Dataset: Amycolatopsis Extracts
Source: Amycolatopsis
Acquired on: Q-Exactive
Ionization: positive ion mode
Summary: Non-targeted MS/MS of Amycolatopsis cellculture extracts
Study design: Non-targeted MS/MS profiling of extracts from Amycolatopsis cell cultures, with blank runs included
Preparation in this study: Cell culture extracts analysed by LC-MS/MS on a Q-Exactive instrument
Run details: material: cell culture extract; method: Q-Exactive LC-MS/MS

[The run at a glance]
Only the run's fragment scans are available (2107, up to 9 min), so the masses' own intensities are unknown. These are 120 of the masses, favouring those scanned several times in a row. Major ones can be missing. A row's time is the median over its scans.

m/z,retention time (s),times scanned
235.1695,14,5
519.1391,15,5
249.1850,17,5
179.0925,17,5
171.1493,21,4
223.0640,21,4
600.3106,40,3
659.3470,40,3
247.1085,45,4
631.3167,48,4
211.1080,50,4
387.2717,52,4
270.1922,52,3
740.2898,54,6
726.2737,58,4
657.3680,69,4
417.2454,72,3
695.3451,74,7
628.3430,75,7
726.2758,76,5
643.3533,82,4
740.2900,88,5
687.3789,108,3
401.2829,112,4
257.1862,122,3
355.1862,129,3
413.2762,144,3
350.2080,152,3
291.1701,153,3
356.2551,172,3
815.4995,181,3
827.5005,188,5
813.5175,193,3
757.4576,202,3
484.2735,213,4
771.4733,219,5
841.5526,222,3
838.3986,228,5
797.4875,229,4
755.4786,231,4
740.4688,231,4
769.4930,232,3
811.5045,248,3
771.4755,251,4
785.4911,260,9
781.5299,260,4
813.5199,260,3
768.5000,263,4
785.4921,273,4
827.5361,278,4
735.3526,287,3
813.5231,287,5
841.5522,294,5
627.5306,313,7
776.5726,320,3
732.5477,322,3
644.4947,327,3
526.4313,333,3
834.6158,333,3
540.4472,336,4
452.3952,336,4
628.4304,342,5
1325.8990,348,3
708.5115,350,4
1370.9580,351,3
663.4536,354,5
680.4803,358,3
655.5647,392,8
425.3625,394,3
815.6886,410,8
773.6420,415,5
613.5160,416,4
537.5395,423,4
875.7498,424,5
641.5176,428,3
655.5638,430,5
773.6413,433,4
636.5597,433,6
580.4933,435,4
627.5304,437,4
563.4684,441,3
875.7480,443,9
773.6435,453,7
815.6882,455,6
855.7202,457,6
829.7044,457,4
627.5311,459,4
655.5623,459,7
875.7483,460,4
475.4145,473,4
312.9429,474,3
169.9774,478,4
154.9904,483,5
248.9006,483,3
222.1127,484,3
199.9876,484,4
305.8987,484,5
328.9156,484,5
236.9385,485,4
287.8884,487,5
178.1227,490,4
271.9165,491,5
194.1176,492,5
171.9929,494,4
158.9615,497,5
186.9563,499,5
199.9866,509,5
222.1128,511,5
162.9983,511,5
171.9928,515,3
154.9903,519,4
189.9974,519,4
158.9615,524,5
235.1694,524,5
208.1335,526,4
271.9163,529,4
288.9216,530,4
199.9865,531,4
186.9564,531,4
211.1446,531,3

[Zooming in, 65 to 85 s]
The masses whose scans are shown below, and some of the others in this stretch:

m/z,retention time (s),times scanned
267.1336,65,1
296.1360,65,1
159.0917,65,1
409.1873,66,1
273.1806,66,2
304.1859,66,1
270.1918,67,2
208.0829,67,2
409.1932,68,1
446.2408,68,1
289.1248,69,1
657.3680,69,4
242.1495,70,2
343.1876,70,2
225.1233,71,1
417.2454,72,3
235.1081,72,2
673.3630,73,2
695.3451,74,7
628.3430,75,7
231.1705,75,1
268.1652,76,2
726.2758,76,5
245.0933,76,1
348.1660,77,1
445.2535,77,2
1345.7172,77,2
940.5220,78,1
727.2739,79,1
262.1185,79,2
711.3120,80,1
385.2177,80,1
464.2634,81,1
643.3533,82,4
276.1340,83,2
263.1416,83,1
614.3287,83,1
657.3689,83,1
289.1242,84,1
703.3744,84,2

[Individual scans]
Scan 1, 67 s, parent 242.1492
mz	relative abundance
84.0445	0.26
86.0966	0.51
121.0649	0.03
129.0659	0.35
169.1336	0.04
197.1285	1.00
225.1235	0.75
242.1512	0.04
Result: Tentatively CC(C)CC1NC(=O)C(CCC(N)=O)NC1=O or a related isomer (C11H19N3O3, [M+H]+). Likely class: Carboxylic acids and derivatives.
Assigned peaks: 84.0445 C4H6NO+; 86.0966 C5H12N+; 129.0659 C5H9N2O2+; 169.1336 C9H17N2O+ (C2H3NO2 lost); 197.1285 C10H17N2O2+ (CH3NO lost); 225.1235 C11H17N2O3+ (NH3 lost); 242.1512 C11H20N3O3+ (precursor)

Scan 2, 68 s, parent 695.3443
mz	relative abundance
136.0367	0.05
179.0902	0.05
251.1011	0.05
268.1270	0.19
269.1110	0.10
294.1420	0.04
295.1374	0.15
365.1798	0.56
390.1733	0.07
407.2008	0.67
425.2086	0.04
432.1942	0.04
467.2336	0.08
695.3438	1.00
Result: Ion C27H48N10NaO10+, likely [M+Na]+ of C27H48N10O10; structure open. Another ion of the same compound would help confirm this.
Assigned peaks: 179.0902 C6H12N4NaO+; 695.3438 C27H48N10NaO10+ (precursor)

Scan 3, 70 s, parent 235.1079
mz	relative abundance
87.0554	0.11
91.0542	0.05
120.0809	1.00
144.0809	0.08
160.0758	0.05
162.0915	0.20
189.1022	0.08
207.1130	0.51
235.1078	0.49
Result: Tentatively CYCLO(-PHE-SER), O=C1NC(Cc2ccccc2)C(=O)NC1CO or a related isomer (C12H14N2O3, [M+H]+).
Assigned peaks: 87.0554 C3H7N2O+; 91.0542 C7H7+; 120.0809 C8H10N+; 144.0809 C10H10N+ (C2H5NO3 lost); 160.0758 C10H10NO+ (C2H5NO2 lost); 162.0915 C10H12NO+ (C2H3NO2 lost); 189.1022 C11H13N2O+ (CH2O2 lost); 207.1130 C11H15N2O2+ (CO lost); 235.1078 C12H15N2O3+ (precursor)

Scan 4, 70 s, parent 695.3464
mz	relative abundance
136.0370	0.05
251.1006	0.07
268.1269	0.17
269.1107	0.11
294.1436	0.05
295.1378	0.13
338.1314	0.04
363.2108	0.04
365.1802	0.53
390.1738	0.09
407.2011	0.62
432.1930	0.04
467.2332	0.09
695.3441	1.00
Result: Ion C27H48N10NaO10+, likely [M+Na]+ of C27H48N10O10; structure open. Another ion of the same compound would help confirm this.

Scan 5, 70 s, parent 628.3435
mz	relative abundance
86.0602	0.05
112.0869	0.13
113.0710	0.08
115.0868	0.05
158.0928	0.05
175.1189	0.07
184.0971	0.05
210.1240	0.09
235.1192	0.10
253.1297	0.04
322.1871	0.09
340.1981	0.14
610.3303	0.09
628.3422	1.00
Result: Small ions: 115.0868 C5H11N2O+, 113.0710 C5H9N2O+, 86.0602 C4H8NO+. Ranked ion formulas (unconfirmed): C30H50N3O11+, score 0.11.

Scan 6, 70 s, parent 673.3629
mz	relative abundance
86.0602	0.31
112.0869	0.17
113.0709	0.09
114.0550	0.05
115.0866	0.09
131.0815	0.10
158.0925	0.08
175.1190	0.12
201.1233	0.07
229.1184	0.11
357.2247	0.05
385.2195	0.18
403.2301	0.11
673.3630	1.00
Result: Ion C27H49N10O10+, likely [M+H]+ of C27H48N10O10; structure open.
Candidates for C27H48N10O10 [M+H]+, with the chance of each: Salinichelin C, CCC(=O)NC(CCCN(O)C(C)=O)C(=O)NC(CCCN=C(N)N)C(=O)N(O)CCCC1NC(=O)C(CCCN(O)C=O)NC1=O: 23%; CCCC(=O)NC(CCCN(O)C=O)C(=O)NC(CCCNC(=N)N)C(=O)N(O)CCCC1NC(=O)C(CCCN(O)C=O)NC1=O (in silico): 4%; other: 73%
Assigned peaks: 86.0602 C4H8NO+; 112.0869 C5H10N3+; 113.0709 C5H9N2O+; 114.0550 C5H8NO2+; 115.0866 C5H11N2O+; 131.0815 C5H11N2O2+; 158.0925 C6H12N3O2+; 175.1190 C6H15N4O2+; 201.1233 C9H17N2O3+; 229.1184 C10H17N2O4+; 673.3630 C27H49N10O10+ (precursor)

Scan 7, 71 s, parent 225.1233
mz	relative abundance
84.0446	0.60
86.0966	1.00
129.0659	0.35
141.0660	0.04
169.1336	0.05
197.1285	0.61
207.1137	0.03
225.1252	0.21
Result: Appears at about the same time as scan 1, and together they fit one molecule, C11H19N3O3, as [M+H]+ there and [M+H-NH3]+ here. That would make the ion C11H17N2O3+.
Assigned peaks: 84.0446 C4H6NO+; 86.0966 C5H12N+; 129.0659 C5H9N2O2+ (C6H8O lost); 141.0660 C6H9N2O2+ (C5H8O lost); 169.1336 C9H17N2O+ (C2O2 lost); 197.1285 C10H17N2O2+ (CO lost); 225.1252 C11H17N2O3+ (precursor)

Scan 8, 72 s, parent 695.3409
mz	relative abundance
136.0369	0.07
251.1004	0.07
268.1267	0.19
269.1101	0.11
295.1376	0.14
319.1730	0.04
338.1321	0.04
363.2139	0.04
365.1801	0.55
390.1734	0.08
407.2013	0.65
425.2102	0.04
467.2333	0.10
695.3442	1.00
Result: Ion C27H48N10NaO10+, likely [M+Na]+ of C27H48N10O10; structure open. Another ion of the same compound would help confirm this.

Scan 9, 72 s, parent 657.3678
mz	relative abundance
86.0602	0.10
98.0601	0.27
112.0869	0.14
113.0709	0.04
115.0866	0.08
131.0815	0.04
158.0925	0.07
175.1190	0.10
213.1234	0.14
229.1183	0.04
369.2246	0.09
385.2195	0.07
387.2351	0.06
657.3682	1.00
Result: Best ion formula, uncertain: C27H49N10O9+.
Assigned peaks: 86.0602 C4H8NO+; 98.0601 C5H8NO+; 112.0869 C5H10N3+; 113.0709 C5H9N2O+; 115.0866 C5H11N2O+; 131.0815 C5H11N2O2+; 158.0925 C6H12N3O2+; 175.1190 C6H15N4O2+; 213.1234 C10H17N2O3+; 229.1183 C10H17N2O4+; 657.3682 C27H49N10O9+ (precursor)

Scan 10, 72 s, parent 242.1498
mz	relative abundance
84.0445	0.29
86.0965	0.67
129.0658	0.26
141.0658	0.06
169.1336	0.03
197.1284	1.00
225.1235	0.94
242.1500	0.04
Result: Tentatively CC(C)CC1NC(=O)C(CCC(N)=O)NC1=O or a related isomer (C11H19N3O3, [M+H]+).
Assigned peaks: 84.0445 C4H6NO+; 86.0965 C5H12N+; 129.0658 C5H9N2O2+; 141.0658 C6H9N2O2+; 197.1284 C10H17N2O2+ (CH3NO lost); 225.1235 C11H17N2O3+ (NH3 lost); 242.1500 C11H20N3O3+ (precursor)

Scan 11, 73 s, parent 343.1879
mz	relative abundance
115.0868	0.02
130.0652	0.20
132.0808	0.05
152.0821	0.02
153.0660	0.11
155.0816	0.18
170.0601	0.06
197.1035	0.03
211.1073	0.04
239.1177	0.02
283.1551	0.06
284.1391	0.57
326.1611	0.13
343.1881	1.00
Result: Tentatively NC(N)=NCCCC1NC(=O)C(Cc2c[nH]c3ccccc23)NC1=O or a related isomer (C17H22N6O2, [M+H]+).
Assigned peaks: 130.0652 C9H8N+; 132.0808 C9H10N+; 153.0660 C7H9N2O2+; 155.0816 C7H11N2O2+; 170.0601 C11H8NO+; 197.1035 C8H13N4O2+; 283.1551 C16H19N4O+ (CH4N2O lost); 284.1391 C16H18N3O2+ (CH5N3 lost); 326.1611 C17H20N5O2+ (NH3 lost); 343.1881 C17H23N6O2+ (precursor)

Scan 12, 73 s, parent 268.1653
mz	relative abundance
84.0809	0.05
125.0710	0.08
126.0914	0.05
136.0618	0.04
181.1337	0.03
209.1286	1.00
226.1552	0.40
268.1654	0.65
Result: Ion C13H22N3O3+, likely [M+H]+ of C13H21N3O3; structure open.
Candidates for C13H21N3O3 [M+H]+, with the chance of each: CC(=O)NCCCCC1NC(=O)C2CCCN2C1=O (in silico): 21%; other: 79%
Assigned peaks: 84.0809 C5H10N+; 125.0710 C6H9N2O+; 126.0914 C7H12NO+; 209.1286 C11H17N2O2+ (C2H5NO lost); 226.1552 C11H20N3O2+ (C2H2O lost); 268.1654 C13H22N3O3+ (precursor)

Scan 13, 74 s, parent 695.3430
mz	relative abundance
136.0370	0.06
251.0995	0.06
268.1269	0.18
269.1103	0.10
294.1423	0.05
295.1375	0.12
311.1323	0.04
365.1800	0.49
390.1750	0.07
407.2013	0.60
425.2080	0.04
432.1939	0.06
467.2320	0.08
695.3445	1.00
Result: Ion C27H48N10NaO10+, likely [M+Na]+ of C27H48N10O10; structure open. Another ion of the same compound would help confirm this.

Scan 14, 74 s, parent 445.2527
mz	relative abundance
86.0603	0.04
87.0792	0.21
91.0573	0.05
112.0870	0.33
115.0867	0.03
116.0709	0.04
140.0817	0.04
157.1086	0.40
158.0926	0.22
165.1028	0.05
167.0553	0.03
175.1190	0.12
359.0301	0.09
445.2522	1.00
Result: Small ions: 140.0817 C6H10N3O+, 116.0709 C5H10NO2+, 115.0867 C5H11N2O+, 86.0603 C4H8NO+.

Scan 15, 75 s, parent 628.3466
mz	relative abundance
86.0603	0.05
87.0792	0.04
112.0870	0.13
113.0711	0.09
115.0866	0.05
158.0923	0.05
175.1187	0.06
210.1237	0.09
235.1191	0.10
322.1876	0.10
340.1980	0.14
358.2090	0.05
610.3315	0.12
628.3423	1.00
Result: Small ions: 158.0923 C6H12N3O2+, 115.0866 C5H11N2O+, 113.0711 C5H9N2O+, 86.0603 C4H8NO+.

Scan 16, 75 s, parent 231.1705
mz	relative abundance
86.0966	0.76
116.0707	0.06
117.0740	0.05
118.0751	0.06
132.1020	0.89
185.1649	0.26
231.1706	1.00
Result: Ion C11H23N2O3+, likely [M+H]+ of C11H22N2O3; structure open.
Candidates for C11H22N2O3 [M+H]+, with the chance of each: Valylleucine, CC(C)CC(NC(=O)C(N)C(C)C)C(=O)O: 25%; ValylIsoleucine, CCC(C)C(NC(=O)C(N)C(C)C)C(=O)O: 11%; Leucylvaline, CC(C)CC(N)C(=O)NC(C(=O)O)C(C)C: 4%; other: 60%
Assigned peaks: 86.0966 C5H12N+; 116.0707 C5H10NO2+; 132.1020 C6H14NO2+ (C5H9NO lost); 185.1649 C10H21N2O+ (CH2O2 lost); 231.1706 C11H23N2O3+ (precursor)

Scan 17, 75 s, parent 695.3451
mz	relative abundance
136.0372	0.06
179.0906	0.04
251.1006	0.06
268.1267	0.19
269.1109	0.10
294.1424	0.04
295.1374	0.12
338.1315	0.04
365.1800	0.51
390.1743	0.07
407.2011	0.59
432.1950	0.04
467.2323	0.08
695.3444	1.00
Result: Ion C27H48N10NaO10+, likely [M+Na]+ of C27H48N10O10; structure open. Another ion of the same compound would help confirm this.

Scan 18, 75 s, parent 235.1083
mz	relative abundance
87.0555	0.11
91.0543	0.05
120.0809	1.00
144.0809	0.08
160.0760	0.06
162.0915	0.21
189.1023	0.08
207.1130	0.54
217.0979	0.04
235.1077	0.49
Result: Tentatively CYCLO(-PHE-SER), O=C1NC(Cc2ccccc2)C(=O)NC1CO or a related isomer (C12H14N2O3, [M+H]+).
Assigned peaks: 87.0555 C3H7N2O+; 91.0543 C7H7+; 120.0809 C8H10N+; 144.0809 C10H10N+ (C2H5NO3 lost); 160.0760 C10H10NO+ (C2H5NO2 lost); 162.0915 C10H12NO+ (C2H3NO2 lost); 189.1023 C11H13N2O+ (CH2O2 lost); 207.1130 C11H15N2O2+ (CO lost); 235.1077 C12H15N2O3+ (precursor)

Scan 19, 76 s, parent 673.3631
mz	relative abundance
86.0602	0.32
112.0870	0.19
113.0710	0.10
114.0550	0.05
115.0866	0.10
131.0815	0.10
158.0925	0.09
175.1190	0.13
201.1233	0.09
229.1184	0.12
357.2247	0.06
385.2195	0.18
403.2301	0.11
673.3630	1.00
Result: Ion C27H49N10O10+, likely [M+H]+ of C27H48N10O10; structure open.
Candidates for C27H48N10O10 [M+H]+, with the chance of each: Salinichelin C, CCC(=O)NC(CCCN(O)C(C)=O)C(=O)NC(CCCN=C(N)N)C(=O)N(O)CCCC1NC(=O)C(CCCN(O)C=O)NC1=O: 23%; CCCC(=O)NC(CCCN(O)C=O)C(=O)NC(CCCNC(=N)N)C(=O)N(O)CCCC1NC(=O)C(CCCN(O)C=O)NC1=O (in silico): 4%; other: 73%
Assigned peaks: 86.0602 C4H8NO+; 112.0870 C5H10N3+; 113.0710 C5H9N2O+; 114.0550 C5H8NO2+; 115.0866 C5H11N2O+; 131.0815 C5H11N2O2+; 158.0925 C6H12N3O2+; 175.1190 C6H15N4O2+; 201.1233 C9H17N2O3+; 673.3630 C27H49N10O10+ (precursor)

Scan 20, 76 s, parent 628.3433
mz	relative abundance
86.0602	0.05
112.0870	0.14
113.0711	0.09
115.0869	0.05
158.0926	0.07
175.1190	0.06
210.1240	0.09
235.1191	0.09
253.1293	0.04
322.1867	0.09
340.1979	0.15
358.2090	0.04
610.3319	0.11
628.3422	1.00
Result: Losses from the precursor: H2O to 610.3319. Small ions: 115.0869 C5H11N2O+, 113.0711 C5H9N2O+, 86.0602 C4H8NO+. Ranked ion formulas (unconfirmed): C30H50N3O11+, score 0.12.

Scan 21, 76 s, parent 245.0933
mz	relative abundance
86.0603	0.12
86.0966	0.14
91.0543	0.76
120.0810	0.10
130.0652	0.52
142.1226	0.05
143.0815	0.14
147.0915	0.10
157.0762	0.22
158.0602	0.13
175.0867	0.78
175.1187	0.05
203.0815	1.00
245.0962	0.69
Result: Small ions: 157.0762 C10H9N2+, 147.0915 C9H11N2+, 130.0652 C9H8N+, 120.0810 C8H10N+, 91.0543 C7H7+, 86.0603 C4H8NO+. Often a marker: 130.0652 (indole methylene), 91.0543 (benzyl or tropylium); isomers are possible. Ranked ion formulas (unconfirmed): C13H13N2O3+, score 0.25.

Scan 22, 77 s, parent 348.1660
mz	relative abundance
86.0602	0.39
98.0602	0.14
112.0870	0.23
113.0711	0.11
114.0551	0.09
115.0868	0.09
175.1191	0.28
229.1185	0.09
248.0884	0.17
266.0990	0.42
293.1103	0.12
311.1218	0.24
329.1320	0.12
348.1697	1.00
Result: Small ions: 115.0868 C5H11N2O+, 114.0551 C5H8NO2+, 113.0711 C5H9N2O+, 86.0602 C4H8NO+.

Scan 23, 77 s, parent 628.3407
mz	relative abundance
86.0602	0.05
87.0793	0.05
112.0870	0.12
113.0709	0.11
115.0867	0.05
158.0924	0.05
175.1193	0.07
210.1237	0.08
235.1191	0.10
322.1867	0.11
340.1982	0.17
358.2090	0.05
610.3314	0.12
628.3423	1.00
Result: Losses from the precursor: H2O to 610.3314. Ranked ion formulas (unconfirmed): C32H44F2N7O4+, score 0.87; C26H46N9O9+, score 0.13. The first would be C32H43F2N7O4 as [M+H]+. Assuming C32H44F2N7O4+: fragments: 610.3314 C32H42F2N7O3+, 358.2090 C21H26F2N3+, 340.1982 C15H26N5O4+, 322.1867 C15H24N5O3+, 175.1193 C6H15N4O2+, 158.0924 C6H12N3O2+, 115.0867 C5H11N2O+, 113.0709 C5H9N2O+, 112.0870 C5H10N3+, 86.0602 C4H8NO+.

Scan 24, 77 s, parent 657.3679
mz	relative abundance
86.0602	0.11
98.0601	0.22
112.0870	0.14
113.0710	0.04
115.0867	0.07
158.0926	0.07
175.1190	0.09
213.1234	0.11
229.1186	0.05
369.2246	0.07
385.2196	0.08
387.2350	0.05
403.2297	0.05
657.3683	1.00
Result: Best ion formula, uncertain: C27H49N10O9+.
Assigned peaks: 86.0602 C4H8NO+; 98.0601 C5H8NO+; 112.0870 C5H10N3+; 113.0710 C5H9N2O+; 115.0867 C5H11N2O+; 158.0926 C6H12N3O2+; 175.1190 C6H15N4O2+; 213.1234 C10H17N2O3+; 657.3683 C27H49N10O9+ (precursor)

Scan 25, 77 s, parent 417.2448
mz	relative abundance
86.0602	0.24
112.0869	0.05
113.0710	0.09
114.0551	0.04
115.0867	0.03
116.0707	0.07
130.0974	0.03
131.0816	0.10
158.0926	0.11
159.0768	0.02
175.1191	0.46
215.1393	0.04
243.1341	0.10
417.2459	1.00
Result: Ion C17H33N6O6+, likely [M+H]+ of C17H32N6O6; structure open. Likely class: Carboxylic acids and derivatives.
Assigned peaks: 86.0602 C4H8NO+; 112.0869 C5H10N3+; 113.0710 C5H9N2O+; 114.0551 C5H8NO2+; 115.0867 C5H11N2O+; 116.0707 C5H10NO2+; 130.0974 C5H12N3O+; 131.0816 C5H11N2O2+; 158.0926 C6H12N3O2+; 175.1191 C6H15N4O2+; 215.1393 C10H19N2O3+; 243.1341 C11H19N2O4+; 417.2459 C17H33N6O6+ (precursor)

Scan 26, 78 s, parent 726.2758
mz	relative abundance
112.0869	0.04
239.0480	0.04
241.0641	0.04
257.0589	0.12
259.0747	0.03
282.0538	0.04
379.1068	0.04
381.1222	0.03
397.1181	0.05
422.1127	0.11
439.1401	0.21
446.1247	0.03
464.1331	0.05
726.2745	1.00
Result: Unassigned.

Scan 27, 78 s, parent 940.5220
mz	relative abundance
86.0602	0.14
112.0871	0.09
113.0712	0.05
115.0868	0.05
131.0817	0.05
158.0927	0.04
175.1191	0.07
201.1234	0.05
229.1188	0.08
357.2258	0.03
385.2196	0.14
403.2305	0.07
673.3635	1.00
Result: Small ions: 115.0868 C5H11N2O+, 113.0712 C5H9N2O+, 86.0602 C4H8NO+.

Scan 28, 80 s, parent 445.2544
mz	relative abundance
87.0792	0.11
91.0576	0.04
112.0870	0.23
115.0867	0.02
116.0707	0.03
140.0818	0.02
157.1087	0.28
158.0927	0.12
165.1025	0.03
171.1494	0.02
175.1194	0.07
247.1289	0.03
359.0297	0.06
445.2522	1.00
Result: Small ions: 116.0707 C5H10NO2+, 115.0867 C5H11N2O+. Ranked ion formulas (unconfirmed): C22H33N6O4+, score 0.11.

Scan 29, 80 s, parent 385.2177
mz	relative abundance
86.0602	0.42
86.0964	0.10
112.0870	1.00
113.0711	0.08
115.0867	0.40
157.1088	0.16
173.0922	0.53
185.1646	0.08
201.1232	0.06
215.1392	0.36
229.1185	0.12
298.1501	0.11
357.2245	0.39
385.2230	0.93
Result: Losses from the precursor: CO to 357.2245. Small ions: 115.0867 C5H11N2O+, 113.0711 C5H9N2O+, 86.0964 C5H12N+, 86.0602 C4H8NO+.

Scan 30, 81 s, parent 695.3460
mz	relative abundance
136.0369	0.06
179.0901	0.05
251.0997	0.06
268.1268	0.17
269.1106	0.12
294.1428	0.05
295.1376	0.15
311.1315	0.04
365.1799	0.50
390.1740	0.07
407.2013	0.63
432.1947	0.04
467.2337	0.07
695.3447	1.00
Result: Ion C27H48N10NaO10+, likely [M+Na]+ of C27H48N10O10; structure open. Another ion of the same compound would help confirm this.
Assigned peaks: 179.0901 C6H12N4NaO+; 695.3447 C27H48N10NaO10+ (precursor)

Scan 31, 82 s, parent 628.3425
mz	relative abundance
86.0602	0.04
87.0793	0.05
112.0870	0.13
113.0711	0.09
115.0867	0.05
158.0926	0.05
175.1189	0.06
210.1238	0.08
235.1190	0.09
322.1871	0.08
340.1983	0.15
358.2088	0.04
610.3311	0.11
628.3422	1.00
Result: Losses from the precursor: H2O to 610.3311. Small ions: 115.0867 C5H11N2O+, 113.0711 C5H9N2O+, 86.0602 C4H8NO+. Ranked ion formulas (unconfirmed): C26H46N9O9+, score 0.10.

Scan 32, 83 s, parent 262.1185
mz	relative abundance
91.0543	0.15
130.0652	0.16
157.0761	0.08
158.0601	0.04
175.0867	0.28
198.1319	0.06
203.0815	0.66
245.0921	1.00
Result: Level 3: related to the [M+H]+ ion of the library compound, O=C(O)CNCc1c[nH]c2ccccc12, with +C2H3NO (+57.0215 Da). Formula C13H15N3O3, [M+H]+. The scaffold is a hypothesis.
Assigned peaks: 130.0652 C9H8N+; 175.0867 C10H11N2O+ (C3H5NO2 lost); 203.0815 C11H11N2O2+ (C2H5NO lost); 245.0921 C13H13N2O3+ (NH3 lost)

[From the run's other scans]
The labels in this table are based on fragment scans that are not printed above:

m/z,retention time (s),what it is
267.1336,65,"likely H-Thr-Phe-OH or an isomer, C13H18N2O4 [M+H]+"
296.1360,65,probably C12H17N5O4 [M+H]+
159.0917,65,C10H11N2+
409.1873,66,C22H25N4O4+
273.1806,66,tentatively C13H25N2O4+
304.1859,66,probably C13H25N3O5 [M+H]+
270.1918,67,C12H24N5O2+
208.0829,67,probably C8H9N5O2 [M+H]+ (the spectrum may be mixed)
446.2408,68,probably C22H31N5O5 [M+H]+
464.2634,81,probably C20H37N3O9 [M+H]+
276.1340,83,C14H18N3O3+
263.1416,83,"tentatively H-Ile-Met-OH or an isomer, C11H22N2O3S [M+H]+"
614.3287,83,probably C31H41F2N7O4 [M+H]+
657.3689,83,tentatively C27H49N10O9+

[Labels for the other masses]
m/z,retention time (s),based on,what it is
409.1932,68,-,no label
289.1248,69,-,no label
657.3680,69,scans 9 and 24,tentatively C27H49N10O9+
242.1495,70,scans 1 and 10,"tentatively CC(C)CC1NC(=O)C(CCC(N)=O)NC1=O or an isomer, C11H19N3O3 [M+H]+"
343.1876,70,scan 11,"tentatively NC(N)=NCCCC1NC(=O)C(Cc2c[nH]c3ccccc23)NC1=O or an isomer, C17H22N6O2 [M+H]+"
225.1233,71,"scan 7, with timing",probably [M+H-NH3]+ of the molecule that gives 242.1495 (tentatively CC(C)CC1NC(=O)C(CCC(N)=O)NC1=O or an isomer)
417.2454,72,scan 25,probably C17H32N6O6 [M+H]+
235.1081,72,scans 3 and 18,"tentatively CYCLO(-PHE-SER) or an isomer, C12H14N2O3 [M+H]+"
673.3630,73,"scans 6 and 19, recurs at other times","probably C27H48N10O10 [M+H]+ (perhaps background, or a peak's tail)"
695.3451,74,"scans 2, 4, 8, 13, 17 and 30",probably C27H48N10O10 [M+Na]+
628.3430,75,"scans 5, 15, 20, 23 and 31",no label
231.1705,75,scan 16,probably C11H22N2O3 [M+H]+
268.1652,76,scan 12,probably C13H21N3O3 [M+H]+
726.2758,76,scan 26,no label
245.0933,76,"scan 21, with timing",probably [M+H-NH3]+ of the molecule that gives 262.1185 (C13H15N3O3)
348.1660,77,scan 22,no label
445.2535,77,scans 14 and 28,no label
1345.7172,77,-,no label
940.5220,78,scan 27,no label
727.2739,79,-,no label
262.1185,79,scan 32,probably C13H15N3O3 [M+H]+
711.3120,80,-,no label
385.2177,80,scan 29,no label
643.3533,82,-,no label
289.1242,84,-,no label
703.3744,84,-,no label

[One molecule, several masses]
- At 70 s, 2 masses probably come from one molecule, tentatively CC(C)CC1NC(=O)C(CCC(N)=O)NC1=O or an isomer (C11H19N3O3): 242.1495 [M+H]+ and 225.1233 [M+H-NH3]+.
- At 79 s, 2 masses probably come from one molecule, C13H15N3O3: 262.1185 [M+H]+ and 245.0933 [M+H-NH3]+.